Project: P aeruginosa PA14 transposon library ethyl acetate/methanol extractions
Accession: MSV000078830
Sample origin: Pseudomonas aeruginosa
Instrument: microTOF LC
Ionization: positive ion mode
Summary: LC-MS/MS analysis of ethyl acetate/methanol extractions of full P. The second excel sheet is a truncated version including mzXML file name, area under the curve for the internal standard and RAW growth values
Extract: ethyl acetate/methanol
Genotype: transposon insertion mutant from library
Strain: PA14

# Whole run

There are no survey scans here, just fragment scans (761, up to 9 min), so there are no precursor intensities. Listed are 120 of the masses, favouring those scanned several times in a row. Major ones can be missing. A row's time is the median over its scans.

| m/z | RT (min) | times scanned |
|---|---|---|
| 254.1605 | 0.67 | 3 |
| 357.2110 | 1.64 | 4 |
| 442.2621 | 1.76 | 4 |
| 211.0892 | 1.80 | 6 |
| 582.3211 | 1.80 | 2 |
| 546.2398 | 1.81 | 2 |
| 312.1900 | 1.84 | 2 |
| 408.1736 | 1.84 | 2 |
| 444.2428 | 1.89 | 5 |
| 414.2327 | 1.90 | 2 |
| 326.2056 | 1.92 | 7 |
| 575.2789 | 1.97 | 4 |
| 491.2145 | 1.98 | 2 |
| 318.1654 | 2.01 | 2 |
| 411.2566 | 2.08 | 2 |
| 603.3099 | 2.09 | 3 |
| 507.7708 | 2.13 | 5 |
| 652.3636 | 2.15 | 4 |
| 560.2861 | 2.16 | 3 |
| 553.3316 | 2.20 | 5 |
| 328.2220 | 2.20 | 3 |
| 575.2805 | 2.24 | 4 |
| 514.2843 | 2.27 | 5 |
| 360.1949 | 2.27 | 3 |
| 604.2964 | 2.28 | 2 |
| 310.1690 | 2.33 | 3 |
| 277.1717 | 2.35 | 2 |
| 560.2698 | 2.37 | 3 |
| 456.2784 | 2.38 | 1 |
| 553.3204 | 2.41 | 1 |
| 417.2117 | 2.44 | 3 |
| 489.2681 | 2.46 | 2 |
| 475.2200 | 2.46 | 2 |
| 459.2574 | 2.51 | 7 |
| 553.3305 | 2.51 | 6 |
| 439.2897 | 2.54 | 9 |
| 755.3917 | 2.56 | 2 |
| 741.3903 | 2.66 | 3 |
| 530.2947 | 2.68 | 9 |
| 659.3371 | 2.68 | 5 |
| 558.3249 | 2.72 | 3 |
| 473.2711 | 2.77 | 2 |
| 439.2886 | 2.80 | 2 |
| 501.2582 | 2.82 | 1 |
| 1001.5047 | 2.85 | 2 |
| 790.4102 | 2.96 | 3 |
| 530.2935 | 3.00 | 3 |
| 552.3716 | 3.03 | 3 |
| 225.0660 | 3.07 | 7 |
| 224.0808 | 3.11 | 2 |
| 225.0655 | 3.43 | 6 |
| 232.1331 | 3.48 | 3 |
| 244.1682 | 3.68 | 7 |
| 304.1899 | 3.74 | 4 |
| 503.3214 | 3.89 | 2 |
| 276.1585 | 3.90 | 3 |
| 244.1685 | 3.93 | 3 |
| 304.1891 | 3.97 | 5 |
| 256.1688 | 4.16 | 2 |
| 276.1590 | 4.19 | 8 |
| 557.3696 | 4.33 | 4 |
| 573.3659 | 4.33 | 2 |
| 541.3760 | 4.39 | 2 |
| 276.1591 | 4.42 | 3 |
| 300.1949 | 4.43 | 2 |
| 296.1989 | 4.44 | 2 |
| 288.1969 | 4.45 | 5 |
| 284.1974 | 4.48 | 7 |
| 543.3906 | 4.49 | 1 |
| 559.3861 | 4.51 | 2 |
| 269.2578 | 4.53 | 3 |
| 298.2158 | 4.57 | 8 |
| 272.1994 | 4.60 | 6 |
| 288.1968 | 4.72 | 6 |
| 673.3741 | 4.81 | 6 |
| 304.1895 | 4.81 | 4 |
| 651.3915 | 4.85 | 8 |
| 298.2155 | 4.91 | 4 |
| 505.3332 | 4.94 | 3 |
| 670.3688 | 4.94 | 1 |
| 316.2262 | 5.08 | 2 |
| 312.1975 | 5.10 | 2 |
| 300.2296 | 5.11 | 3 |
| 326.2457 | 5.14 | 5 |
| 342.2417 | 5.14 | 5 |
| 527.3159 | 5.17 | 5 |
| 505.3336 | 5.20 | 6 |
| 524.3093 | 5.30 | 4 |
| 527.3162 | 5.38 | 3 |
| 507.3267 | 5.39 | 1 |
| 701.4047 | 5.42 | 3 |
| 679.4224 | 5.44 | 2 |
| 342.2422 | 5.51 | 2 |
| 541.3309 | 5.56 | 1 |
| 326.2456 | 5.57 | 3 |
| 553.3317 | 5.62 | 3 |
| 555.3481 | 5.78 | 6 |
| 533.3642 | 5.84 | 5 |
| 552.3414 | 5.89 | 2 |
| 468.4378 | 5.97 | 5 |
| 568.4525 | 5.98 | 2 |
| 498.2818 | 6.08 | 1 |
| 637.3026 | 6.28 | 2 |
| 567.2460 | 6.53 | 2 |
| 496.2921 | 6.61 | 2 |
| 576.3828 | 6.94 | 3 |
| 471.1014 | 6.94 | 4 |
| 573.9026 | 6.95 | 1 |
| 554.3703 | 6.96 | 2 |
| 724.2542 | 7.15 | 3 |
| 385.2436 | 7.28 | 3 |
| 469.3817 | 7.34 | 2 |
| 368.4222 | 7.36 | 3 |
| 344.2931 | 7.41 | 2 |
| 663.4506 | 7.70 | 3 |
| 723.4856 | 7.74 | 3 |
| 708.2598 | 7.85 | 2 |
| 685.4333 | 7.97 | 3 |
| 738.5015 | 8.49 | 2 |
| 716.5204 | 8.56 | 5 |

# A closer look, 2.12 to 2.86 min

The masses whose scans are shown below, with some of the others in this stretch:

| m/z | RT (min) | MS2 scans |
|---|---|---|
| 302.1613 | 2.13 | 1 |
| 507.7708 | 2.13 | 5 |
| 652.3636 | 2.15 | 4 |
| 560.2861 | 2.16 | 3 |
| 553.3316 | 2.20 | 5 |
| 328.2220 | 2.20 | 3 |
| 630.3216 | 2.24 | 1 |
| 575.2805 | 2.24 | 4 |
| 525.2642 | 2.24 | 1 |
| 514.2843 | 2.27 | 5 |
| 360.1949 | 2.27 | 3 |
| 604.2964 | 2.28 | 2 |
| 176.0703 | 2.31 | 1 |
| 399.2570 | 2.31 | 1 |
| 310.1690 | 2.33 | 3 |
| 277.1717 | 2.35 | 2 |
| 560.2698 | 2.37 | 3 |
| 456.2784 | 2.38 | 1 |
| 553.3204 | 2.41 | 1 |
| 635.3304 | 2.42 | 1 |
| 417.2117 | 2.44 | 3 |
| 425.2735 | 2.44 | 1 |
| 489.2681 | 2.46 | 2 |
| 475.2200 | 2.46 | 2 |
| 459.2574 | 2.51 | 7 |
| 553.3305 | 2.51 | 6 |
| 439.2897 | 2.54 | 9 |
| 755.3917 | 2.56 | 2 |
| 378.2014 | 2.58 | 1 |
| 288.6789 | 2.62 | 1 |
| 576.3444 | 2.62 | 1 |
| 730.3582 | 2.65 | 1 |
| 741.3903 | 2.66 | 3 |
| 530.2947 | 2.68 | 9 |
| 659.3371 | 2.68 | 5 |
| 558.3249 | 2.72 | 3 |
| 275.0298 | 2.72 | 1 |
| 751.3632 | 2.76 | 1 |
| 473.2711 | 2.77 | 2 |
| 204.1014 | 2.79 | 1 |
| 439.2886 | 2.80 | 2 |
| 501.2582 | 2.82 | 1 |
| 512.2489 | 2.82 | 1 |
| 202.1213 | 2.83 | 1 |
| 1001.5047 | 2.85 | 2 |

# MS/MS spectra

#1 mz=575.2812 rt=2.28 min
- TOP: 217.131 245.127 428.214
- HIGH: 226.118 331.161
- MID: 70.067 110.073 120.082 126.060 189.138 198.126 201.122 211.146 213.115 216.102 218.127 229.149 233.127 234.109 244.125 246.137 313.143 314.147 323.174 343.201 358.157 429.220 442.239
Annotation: [M+H]+ of C27H38N6O8; probably NC(=O)CCC(NC(=O)C1CCCN1C(=O)C1CCCN1C(=O)C(N)Cc1ccccc1)C(=O)NC(CO)C(=O)O or a near isomer. Class: Polypeptides.
Peaks: 70.067: C4H8N+; 120.082: C8H10N+; 189.138: C12H17N2+; 198.126: C14H16N+; 216.102: C13H14NO2+; 226.118: C10H16N3O3+; 234.109: C8H16N3O5+; 244.125: C5H18N5O6+; 246.137: C12H16N5O+

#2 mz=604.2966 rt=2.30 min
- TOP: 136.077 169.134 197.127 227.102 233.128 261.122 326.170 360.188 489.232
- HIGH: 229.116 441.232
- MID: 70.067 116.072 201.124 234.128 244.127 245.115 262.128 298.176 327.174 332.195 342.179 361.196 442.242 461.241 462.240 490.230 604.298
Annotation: [M+H]+ of C29H41N5O9; probably beta-casochemotide-1, CC(C)C(NC(=O)C1CCCN1C(=O)C(N)Cc1ccc(O)cc1)C(=O)NC(CCC(=O)O)C(=O)N1CCCC1C(=O)O or a near isomer. Class: Polypeptides.
Peaks: 70.067: C4H8N+; 116.072: C5H10NO2+; 136.077: C8H10NO+; 169.134: C9H17N2O+; 197.127: C10H17N2O2+; 201.124: C9H17N2O3+; 227.102: C10H15N2O4+; 233.128: C13H17N2O2+; 234.128: C17H16N+; 489.232: C24H33N4O7+; 604.298: precursor

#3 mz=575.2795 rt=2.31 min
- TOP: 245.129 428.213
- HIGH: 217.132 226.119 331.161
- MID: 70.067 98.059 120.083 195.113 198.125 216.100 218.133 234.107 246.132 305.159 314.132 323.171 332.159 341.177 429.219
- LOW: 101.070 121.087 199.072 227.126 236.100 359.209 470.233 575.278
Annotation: [M+H]+ of C27H38N6O8; probably NC(=O)CCC(NC(=O)C1CCCN1C(=O)C1CCCN1C(=O)C(N)Cc1ccccc1)C(=O)NC(CO)C(=O)O or a near isomer. Class: Polypeptides.
Peaks: 70.067: C4H8N+; 98.059: C5H8NO+; 195.113: C10H15N2O2+; 198.125: C9H16N3O2+; 217.132: C13H17N2O+; 226.119: C10H16N3O3+; 234.107: C8H16N3O5+; 245.129: C14H17N2O2+; 575.278: precursor

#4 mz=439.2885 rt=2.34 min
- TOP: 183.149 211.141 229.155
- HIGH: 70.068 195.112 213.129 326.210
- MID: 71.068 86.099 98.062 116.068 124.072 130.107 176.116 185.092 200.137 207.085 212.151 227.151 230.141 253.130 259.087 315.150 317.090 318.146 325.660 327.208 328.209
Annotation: Ion C22H39N4O5+, likely [M+H]+ of C22H38N4O5; structure open. Class: Polypeptides. This scan alone may not settle the call.
Chance of each structure for C22H38N4O5 [M+H]+: CCC(C)C(N)C(=O)N1CCCC1C(=O)NC(CC(C)C)C(=O)N1CCCC1C(=O)O (in silico) (0.06); CC(C)CC(N)C(=O)N1CCCC1C(=O)NC(CC(C)C)C(=O)N1CCCC1C(=O)O (in silico) (0.05); CCC(C)C(NC(=O)C1CCCN1C(=O)C(N)CC(C)C)C(=O)N1CCCC1C(=O)O (in silico) (0.03); something else (0.86)
Peaks: 183.149: C10H19N2O+; 185.092: C8H13N2O3+; 195.112: C10H15N2O2+; 211.141: C6H19N4O4+; 213.129: C15H17O+; 227.151: C10H19N4O2+; 229.155: C11H21N2O3+; 230.141: C11H20NO4+; 253.130: C11H17N4O3+; 327.208: C20H27N2O2+; 328.209: C17H30NO5+

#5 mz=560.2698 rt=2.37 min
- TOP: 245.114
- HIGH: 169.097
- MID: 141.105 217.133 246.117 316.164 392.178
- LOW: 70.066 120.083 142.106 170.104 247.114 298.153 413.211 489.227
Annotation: [M+H]+ of C27H37N5O8; probably CC(N)C(=O)N1CCCC1C(=O)NC(Cc1ccccc1)C(=O)N1CCCC1C(=O)NC(CCC(=O)O)C(=O)O or a near isomer. Class: Polypeptides.
Peaks: 70.066: C4H8N+; 169.097: C8H13N2O2+; 217.133: C13H17N2O+; 245.114: C10H17N2O5+

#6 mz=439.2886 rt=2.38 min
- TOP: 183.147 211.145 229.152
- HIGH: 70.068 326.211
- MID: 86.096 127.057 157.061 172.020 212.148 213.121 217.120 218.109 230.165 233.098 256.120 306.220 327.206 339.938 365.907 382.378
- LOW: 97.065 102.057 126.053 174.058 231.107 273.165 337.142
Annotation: Ion C22H39N4O5+, likely [M+H]+ of C22H38N4O5; structure open. Class: Polypeptides. This scan alone may not settle the call.
Chance of each structure for C22H38N4O5 [M+H]+: CCC(C)C(N)C(=O)N1CCCC1C(=O)NC(CC(C)C)C(=O)N1CCCC1C(=O)O (in silico) (0.06); CC(C)CC(N)C(=O)N1CCCC1C(=O)NC(CC(C)C)C(=O)N1CCCC1C(=O)O (in silico) (0.06); CCC(C)C(NC(=O)C1CCCN1C(=O)C(N)CC(C)C)C(=O)N1CCCC1C(=O)O (in silico) (0.04); something else (0.84)
Peaks: 86.096: C5H12N+; 97.065: C6H9O+; 157.061: C6H9N2O3+; 211.145: C11H19N2O2+; 213.121: C5H17N4O5+; 217.120: C9H17N2O4+; 229.152: C11H21N2O3+; 230.165: C14H20N3+; 231.107: C8H15N4O4+; 233.098: C17H13O+; 256.120: C12H18NO5+; 306.220: C17H28N3O2+

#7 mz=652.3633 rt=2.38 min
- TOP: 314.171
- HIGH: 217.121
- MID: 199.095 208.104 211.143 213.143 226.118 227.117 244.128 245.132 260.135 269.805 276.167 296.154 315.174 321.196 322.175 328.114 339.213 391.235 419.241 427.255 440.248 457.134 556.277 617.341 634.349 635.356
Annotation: Tentative composition C30H50N7O9+. This scan alone may not settle the call.
Peaks: 208.104: C5H14N5O4+; 211.143: C11H19N2O2+; 226.118: C10H16N3O3+; 260.135: C9H18N5O4+; 276.167: C10H22N5O4+; 634.349: C30H48N7O8+

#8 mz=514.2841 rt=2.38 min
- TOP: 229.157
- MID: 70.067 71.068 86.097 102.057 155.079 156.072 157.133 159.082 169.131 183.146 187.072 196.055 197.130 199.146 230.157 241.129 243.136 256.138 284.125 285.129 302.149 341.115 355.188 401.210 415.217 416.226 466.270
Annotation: Tentative composition C23H40N5O8+. This scan alone may not settle the call.
Peaks: 86.097: C5H12N+; 157.133: C8H17N2O+; 159.082: C11H11O+; 187.072: C7H11N2O4+; 196.055: C4H10N3O6+; 284.125: C12H18N3O5+; 302.149: C11H20N5O5+; 401.210: C22H29N2O5+; 415.217: C18H31N4O7+; 466.270: C22H36N5O6+

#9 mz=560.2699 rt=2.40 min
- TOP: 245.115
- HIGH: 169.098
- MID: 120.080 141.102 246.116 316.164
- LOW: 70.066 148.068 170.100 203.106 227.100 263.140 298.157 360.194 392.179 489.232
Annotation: [M+H]+ of C27H37N5O8; probably CC(N)C(=O)N1CCCC1C(=O)NC(Cc1ccccc1)C(=O)N1CCCC1C(=O)NC(CCC(=O)O)C(=O)O or a near isomer. Class: Polypeptides.
Peaks: 70.066: C4H8N+; 120.080: C8H10N+; 141.102: C7H13N2O+; 169.098: C8H13N2O2+

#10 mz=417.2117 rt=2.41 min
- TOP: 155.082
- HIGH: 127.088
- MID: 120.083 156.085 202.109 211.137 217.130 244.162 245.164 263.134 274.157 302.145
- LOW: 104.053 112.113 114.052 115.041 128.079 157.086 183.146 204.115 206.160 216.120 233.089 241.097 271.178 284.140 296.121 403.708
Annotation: Ion C21H29N4O5+, likely [M+H]+ of C21H28N4O5; structure open. Class: Polypeptides. This scan alone may not settle the call.
Chance of each structure for C21H28N4O5 [M+H]+: NCC(=O)N1CCCC1C(=O)NC(Cc1ccccc1)C(=O)N1CCCC1C(=O)O (in silico) (0.12); something else (0.88)
Peaks: 112.113: C7H14N+; 155.082: C7H11N2O2+; 202.109: C9H16NO4+; 217.130: C8H17N4O3+; 233.089: C7H13N4O5+; 241.097: C14H13N2O2+; 263.134: C9H19N4O5+; 284.140: C16H18N3O2+; 296.121: C13H18N3O5+

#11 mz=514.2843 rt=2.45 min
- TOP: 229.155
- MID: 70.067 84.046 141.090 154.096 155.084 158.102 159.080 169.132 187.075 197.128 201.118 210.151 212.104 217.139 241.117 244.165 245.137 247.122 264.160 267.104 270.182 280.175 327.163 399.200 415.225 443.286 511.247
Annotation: Tentative composition C23H40N5O8+. This scan alone may not settle the call.
Peaks: 84.046: C4H6NO+; 141.090: C8H13O2+; 154.096: C7H12N3O+; 155.084: C12H11+; 158.102: C5H12N5O+; 159.080: C11H11O+; 187.075: C12H11O2+; 197.128: C10H17N2O2+; 212.104: C9H14N3O3+; 229.155: C11H21N2O3+; 244.165: C11H22N3O3+; 245.137: C12H21O5+; 247.122: C17H15N2+; 264.160: C15H22NO3+; 443.286: C21H39N4O6+

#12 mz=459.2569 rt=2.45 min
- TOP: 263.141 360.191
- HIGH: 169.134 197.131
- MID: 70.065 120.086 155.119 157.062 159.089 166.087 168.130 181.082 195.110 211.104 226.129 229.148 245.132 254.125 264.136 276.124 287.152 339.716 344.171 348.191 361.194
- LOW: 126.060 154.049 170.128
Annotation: Tentative composition C24H35N4O5+. This scan alone may not settle the call.
Peaks: 70.065: C4H8N+; 154.049: C7H8NO3+; 155.119: C8H15N2O+; 157.062: C6H9N2O3+; 166.087: C9H12NO2+; 169.134: C9H17N2O+; 170.128: C8H16N3O+; 181.082: C5H13N2O5+; 211.104: C5H15N4O5+; 245.132: C19H17+; 276.124: C15H18NO4+; 287.152: C15H19N4O2+; 348.191: C18H26N3O4+; 360.191: C19H26N3O4+

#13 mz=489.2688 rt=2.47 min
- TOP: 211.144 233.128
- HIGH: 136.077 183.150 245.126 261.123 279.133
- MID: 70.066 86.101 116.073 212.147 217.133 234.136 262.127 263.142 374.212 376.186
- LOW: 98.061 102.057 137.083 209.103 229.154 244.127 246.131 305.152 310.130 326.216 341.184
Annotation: [M+H]+ of C25H36N4O6; a weak lead is CC(C)CC(N)C(=O)N1CCCC1C(=O)NC(Cc1ccc(O)cc1)C(=O)N1CCCC1C(=O)O or something close to it. Class: Polypeptides.
Chance of each structure for C25H36N4O6 [M+H]+: CC(C)CC(N)C(=O)N1CCCC1C(=O)NC(Cc1ccc(O)cc1)C(=O)N1CCCC1C(=O)O (0.34); CCC(C)C(N)C(=O)N1CCCC1C(=O)NC(Cc1ccc(O)cc1)C(=O)N1CCCC1C(=O)O (in silico) (0.06); something else (0.60)
Peaks: 70.066: C4H8N+; 98.061: C5H8NO+; 136.077: C8H10NO+; 137.083: C6H9N4+; 183.150: C10H19N2O+; 211.144: C11H19N2O2+; 217.133: C13H17N2O+; 229.154: C11H21N2O3+; 233.128: C13H17N2O2+; 244.127: C10H18N3O4+; 261.123: C14H17N2O3+; 263.142: C19H19O+; 376.186: C19H26N3O5+

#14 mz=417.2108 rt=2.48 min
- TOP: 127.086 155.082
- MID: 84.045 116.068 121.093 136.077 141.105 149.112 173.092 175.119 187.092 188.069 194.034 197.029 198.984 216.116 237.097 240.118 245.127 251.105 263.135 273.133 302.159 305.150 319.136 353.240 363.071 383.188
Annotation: Ion C21H29N4O5+, likely [M+H]+ of C21H28N4O5; structure open. This scan alone may not settle the call.
Chance of each structure for C21H28N4O5 [M+H]+: NCC(=O)N1CCCC1C(=O)NC(Cc1ccccc1)C(=O)N1CCCC1C(=O)O (in silico) (0.10); something else (0.90)
Peaks: 84.045: C4H6NO+; 127.086: C6H11N2O+; 136.077: C8H10NO+; 155.082: C7H11N2O2+; 173.092: C7H13N2O3+; 175.119: C6H15N4O2+; 188.069: C11H10NO2+; 197.029: C6H5N4O4+; 237.097: C10H13N4O3+; 263.135: C9H19N4O5+; 273.133: C14H17N4O2+; 305.150: C16H21N2O4+

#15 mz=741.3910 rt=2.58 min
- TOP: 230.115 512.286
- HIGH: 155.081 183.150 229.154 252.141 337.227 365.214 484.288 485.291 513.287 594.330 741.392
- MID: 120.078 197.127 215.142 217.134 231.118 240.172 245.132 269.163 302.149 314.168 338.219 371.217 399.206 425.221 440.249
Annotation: [M+H]+ of C36H52N8O9; a weak lead is CCC(C)C(NC(=O)C1CCCN1C(=O)CNC(=O)C1CCCN1C(=O)C(N)Cc1ccccc1)C(=O)N1CCCC1C(=O)NC(CC(N)=O)C(=O)O or something close to it. Class: Polypeptides.
Peaks: 155.081: C7H11N2O2+; 183.150: C10H19N2O+; 215.142: C15H19O+; 217.134: C13H17N2O+; 741.392: precursor

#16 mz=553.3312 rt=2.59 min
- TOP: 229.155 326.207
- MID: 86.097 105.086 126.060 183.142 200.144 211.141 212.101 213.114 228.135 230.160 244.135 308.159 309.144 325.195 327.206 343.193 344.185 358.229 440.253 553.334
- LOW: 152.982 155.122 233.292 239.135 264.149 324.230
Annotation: Ion C26H45N6O7+, likely [M+H]+ of C26H44N6O7; structure open. This scan alone may not settle the call.
Chance of each structure for C26H44N6O7 [M+H]+: CCC(C)C(NC(=O)C(N)CC(N)=O)C(=O)N1CCCC1C(=O)N1CCCC1C(=O)NC(CC(C)C)C(=O)O (0.22); CCC(C)C(NC(=O)C1CCCN1C(=O)C1CCCN1C(=O)C(NC(=O)C(N)CC(N)=O)C(C)CC)C(=O)O (in silico) (0.06); something else (0.72)
Peaks: 86.097: C5H12N+; 200.144: C14H18N+; 211.141: C6H19N4O4+; 228.135: C10H18N3O3+; 229.155: C11H21N2O3+; 239.135: C7H19N4O5+; 244.135: C15H18NO2+; 264.149: C17H18N3+; 309.144: C15H21N2O5+; 553.334: precursor

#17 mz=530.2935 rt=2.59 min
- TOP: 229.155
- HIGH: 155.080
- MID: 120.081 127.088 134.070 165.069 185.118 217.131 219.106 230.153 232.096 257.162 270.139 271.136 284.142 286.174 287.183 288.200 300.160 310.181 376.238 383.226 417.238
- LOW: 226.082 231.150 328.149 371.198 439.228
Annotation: Ion C27H40N5O6+, likely [M+H]+ of C27H39N5O6; structure open. This scan alone may not settle the call.
Chance of each structure for C27H39N5O6 [M+H]+: CCC(C)C(NC(=O)C1CCCN1C(=O)CNC(=O)C1CCCN1C(=O)C(N)Cc1ccccc1)C(=O)O (0.26); CC(C)CC(NC(=O)C1CCCN1C(=O)CNC(=O)C1CCCN1C(=O)C(N)Cc1ccccc1)C(=O)O (in silico) (0.06); CCC(C)C(NC(=O)C1CCCN1C(=O)C(Cc1ccccc1)NC(=O)C1CCCN1C(=O)CN)C(=O)O (0.03); something else (0.65)
Peaks: 120.081: C8H10N+; 127.088: C6H11N2O+; 134.070: C7H8N3+; 155.080: C7H11N2O2+; 165.069: C13H9+; 185.118: C10H17O3+; 226.082: C9H12N3O4+; 229.155: C11H21N2O3+; 230.153: C15H20NO+; 231.150: C14H19N2O+; 232.096: C13H14NO3+; 257.162: C11H21N4O3+; 270.139: C7H20N5O6+; 288.200: C12H26N5O3+; 300.160: C18H22NO3+; 310.181: C20H24NO2+; 328.149: C14H22N3O6+; 417.238: C23H33N2O5+; 439.228: C25H31N2O5+

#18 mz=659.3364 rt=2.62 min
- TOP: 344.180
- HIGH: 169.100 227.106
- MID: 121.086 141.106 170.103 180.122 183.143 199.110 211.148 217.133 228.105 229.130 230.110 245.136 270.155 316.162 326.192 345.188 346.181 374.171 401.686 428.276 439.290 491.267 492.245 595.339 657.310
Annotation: Ion C32H47N6O9+, likely [M+H]+ of C32H46N6O9; structure open. Class: Carboxylic acids and derivatives. This scan alone may not settle the call.
Chance of each structure for C32H46N6O9 [M+H]+: CC(N)C(=O)N1CCCC1C(=O)NC(Cc1ccccc1)C(=O)N1CCCC1C(=O)NC(CCC(=O)O)C(=O)NC(C(=O)O)C(C)C (in silico) (0.20); something else (0.80)
Peaks: 121.086: C5H13O3+; 169.100: C13H13+; 180.122: C7H18NO4+; 211.148: C16H19+; 217.133: C13H17N2O+; 228.105: C7H18NO7+; 229.130: C9H17N4O3+

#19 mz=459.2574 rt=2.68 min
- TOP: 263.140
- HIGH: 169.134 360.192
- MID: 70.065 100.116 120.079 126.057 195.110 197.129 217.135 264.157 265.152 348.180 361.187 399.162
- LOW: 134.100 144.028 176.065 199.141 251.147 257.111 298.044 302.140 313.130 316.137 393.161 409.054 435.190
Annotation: Tentative composition C24H35N4O5+. This scan alone may not settle the call.
Chance of each structure for C24H34N4O5 [M+H]+: CC(C)C(N)C(=O)N1CCCC1C(=O)N1CCCC1C(=O)NC(Cc1ccccc1)C(=O)O (in silico) (0.08); CC(C)C(N)C(=O)N1CCCC1C(=O)NC(Cc1ccccc1)C(=O)N1CCCC1C(=O)O (in silico) (0.03); CC(C)C(NC(=O)C1CCCN1)C(=O)N1CCCC1C(=O)NC(Cc1ccccc1)C(=O)O (in silico) (0.03); something else (0.86)
Peaks: 70.065: C4H8N+; 169.134: C9H17N2O+; 176.065: C5H10N3O4+; 197.129: C10H17N2O2+; 217.135: C13H17N2O+; 257.111: C11H17N2O5+; 302.140: C17H20NO4+; 348.180: C19H26NO5+; 360.192: C19H26N3O4+

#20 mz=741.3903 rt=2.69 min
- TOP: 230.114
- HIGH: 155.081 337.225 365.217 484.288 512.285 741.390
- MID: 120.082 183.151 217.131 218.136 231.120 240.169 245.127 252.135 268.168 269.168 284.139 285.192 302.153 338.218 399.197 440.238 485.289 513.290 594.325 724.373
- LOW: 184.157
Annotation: [M+H]+ of C36H52N8O9; a weak lead is CCC(C)C(NC(=O)C1CCCN1C(=O)CNC(=O)C1CCCN1C(=O)C(N)Cc1ccccc1)C(=O)N1CCCC1C(=O)NC(CC(N)=O)C(=O)O or something close to it.
Peaks: 120.082: C8H10N+; 155.081: C7H11N2O2+; 183.151: C10H19N2O+; 252.135: C12H18N3O3+; 284.139: C16H18N3O2+; 285.192: C13H25N4O3+; 724.373: C36H50N7O9+; 741.390: precursor

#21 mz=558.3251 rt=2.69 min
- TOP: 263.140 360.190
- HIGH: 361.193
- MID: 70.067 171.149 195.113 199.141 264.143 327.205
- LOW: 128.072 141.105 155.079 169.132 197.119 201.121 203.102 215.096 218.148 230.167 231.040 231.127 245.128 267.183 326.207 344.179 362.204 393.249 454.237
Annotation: [M+H]+ of C29H43N5O6; probably CC(C)C(N)C(=O)NC(C(=O)N1CCCC1C(=O)N1CCCC1C(=O)NC(Cc1ccccc1)C(=O)O)C(C)C or a near isomer. Class: Polypeptides.
Peaks: 171.149: C9H19N2O+; 195.113: C10H15N2O2+; 326.207: C16H28N3O4+; 344.179: C15H26N3O6+

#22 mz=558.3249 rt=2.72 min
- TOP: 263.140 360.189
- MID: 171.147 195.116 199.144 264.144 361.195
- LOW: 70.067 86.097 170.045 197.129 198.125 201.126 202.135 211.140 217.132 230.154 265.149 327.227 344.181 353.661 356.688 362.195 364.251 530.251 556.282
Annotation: [M+H]+ of C29H43N5O6; probably CC(C)C(N)C(=O)NC(C(=O)N1CCCC1C(=O)N1CCCC1C(=O)NC(Cc1ccccc1)C(=O)O)C(C)C or a near isomer. Class: Polypeptides.
Peaks: 195.116: C15H15+; 199.144: C10H19N2O2+; 230.154: C15H20NO+

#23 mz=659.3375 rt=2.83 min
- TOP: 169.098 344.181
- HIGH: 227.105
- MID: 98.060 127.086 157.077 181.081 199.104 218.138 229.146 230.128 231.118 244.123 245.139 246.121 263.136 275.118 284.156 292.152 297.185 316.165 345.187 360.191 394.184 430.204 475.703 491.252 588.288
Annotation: Ion C32H47N6O9+, likely [M+H]+ of C32H46N6O9; structure open. Class: Carboxylic acids and derivatives. This scan alone may not settle the call.
Chance of each structure for C32H46N6O9 [M+H]+: CC(N)C(=O)N1CCCC1C(=O)NC(Cc1ccccc1)C(=O)N1CCCC1C(=O)NC(CCC(=O)O)C(=O)NC(C(=O)O)C(C)C (in silico) (0.18); something else (0.82)
Peaks: 98.060: C5H8NO+; 127.086: C6H11N2O+; 157.077: C10H9N2+; 169.098: C8H13N2O2+; 199.104: C4H15N4O5+; 229.146: C13H17N4+; 230.128: C13H16N3O+; 244.123: C5H18N5O6+; 246.121: C8H16N5O4+; 263.136: C9H19N4O5+; 284.156: C8H22N5O6+

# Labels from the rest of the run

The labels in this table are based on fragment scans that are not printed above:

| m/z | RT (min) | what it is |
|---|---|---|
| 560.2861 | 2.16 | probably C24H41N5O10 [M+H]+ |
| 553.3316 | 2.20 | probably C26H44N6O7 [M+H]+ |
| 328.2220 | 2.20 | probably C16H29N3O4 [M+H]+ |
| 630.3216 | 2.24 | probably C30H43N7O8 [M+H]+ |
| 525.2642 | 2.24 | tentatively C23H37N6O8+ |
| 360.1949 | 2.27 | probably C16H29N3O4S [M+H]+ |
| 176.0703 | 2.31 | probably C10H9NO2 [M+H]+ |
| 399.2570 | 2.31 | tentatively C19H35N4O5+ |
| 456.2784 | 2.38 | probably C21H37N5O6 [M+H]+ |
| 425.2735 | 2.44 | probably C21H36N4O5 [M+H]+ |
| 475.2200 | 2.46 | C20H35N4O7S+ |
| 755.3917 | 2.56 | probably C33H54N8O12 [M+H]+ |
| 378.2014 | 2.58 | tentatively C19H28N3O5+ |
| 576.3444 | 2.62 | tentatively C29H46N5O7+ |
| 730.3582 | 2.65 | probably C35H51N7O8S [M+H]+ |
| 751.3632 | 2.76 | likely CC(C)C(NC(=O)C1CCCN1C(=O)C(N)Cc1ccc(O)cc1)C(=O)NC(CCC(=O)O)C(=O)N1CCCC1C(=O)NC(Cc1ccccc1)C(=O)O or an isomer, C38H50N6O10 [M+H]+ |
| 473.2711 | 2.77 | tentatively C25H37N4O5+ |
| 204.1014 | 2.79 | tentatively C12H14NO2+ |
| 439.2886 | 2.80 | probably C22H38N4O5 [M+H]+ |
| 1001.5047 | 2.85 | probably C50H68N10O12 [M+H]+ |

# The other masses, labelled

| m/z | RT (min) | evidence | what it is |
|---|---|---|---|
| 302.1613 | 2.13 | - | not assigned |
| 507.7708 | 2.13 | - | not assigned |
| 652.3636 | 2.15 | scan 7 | tentatively C30H50N7O9+ |
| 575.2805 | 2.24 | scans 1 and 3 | likely NC(=O)CCC(NC(=O)C1CCCN1C(=O)C1CCCN1C(=O)C(N)Cc1ccccc1)C(=O)NC(CO)C(=O)O or an isomer, C27H38N6O8 [M+H]+ |
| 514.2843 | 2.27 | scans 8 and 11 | tentatively C23H40N5O8+ |
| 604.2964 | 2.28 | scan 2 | likely beta-casochemotide-1 or an isomer, C29H41N5O9 [M+H]+ |
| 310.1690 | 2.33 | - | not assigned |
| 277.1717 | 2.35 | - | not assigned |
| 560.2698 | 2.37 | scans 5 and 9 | likely CC(N)C(=O)N1CCCC1C(=O)NC(Cc1ccccc1)C(=O)N1CCCC1C(=O)NC(CCC(=O)O)C(=O)O or an isomer, C27H37N5O8 [M+H]+ |
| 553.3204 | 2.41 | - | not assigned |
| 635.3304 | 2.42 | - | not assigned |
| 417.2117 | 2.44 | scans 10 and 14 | probably C21H28N4O5 [M+H]+ |
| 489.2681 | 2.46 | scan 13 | tentatively CC(C)CC(N)C(=O)N1CCCC1C(=O)NC(Cc1ccc(O)cc1)C(=O)N1CCCC1C(=O)O or an isomer, C25H36N4O6 [M+H]+ |
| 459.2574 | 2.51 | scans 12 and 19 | tentatively C24H35N4O5+ |
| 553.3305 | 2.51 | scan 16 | probably C26H44N6O7 [M+H]+ |
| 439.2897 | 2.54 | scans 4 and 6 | probably C22H38N4O5 [M+H]+ |
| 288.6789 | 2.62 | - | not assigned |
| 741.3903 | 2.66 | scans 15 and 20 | tentatively CCC(C)C(NC(=O)C1CCCN1C(=O)CNC(=O)C1CCCN1C(=O)C(N)Cc1ccccc1)C(=O)N1CCCC1C(=O)NC(CC(N)=O)C(=O)O or an isomer, C36H52N8O9 [M+H]+ |
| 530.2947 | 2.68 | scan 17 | probably C27H39N5O6 [M+H]+ |
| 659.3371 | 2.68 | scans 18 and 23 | probably C32H46N6O9 [M+H]+ |
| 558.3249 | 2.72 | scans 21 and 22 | likely CC(C)C(N)C(=O)NC(C(=O)N1CCCC1C(=O)N1CCCC1C(=O)NC(Cc1ccccc1)C(=O)O)C(C)C or an isomer, C29H43N5O6 [M+H]+ |
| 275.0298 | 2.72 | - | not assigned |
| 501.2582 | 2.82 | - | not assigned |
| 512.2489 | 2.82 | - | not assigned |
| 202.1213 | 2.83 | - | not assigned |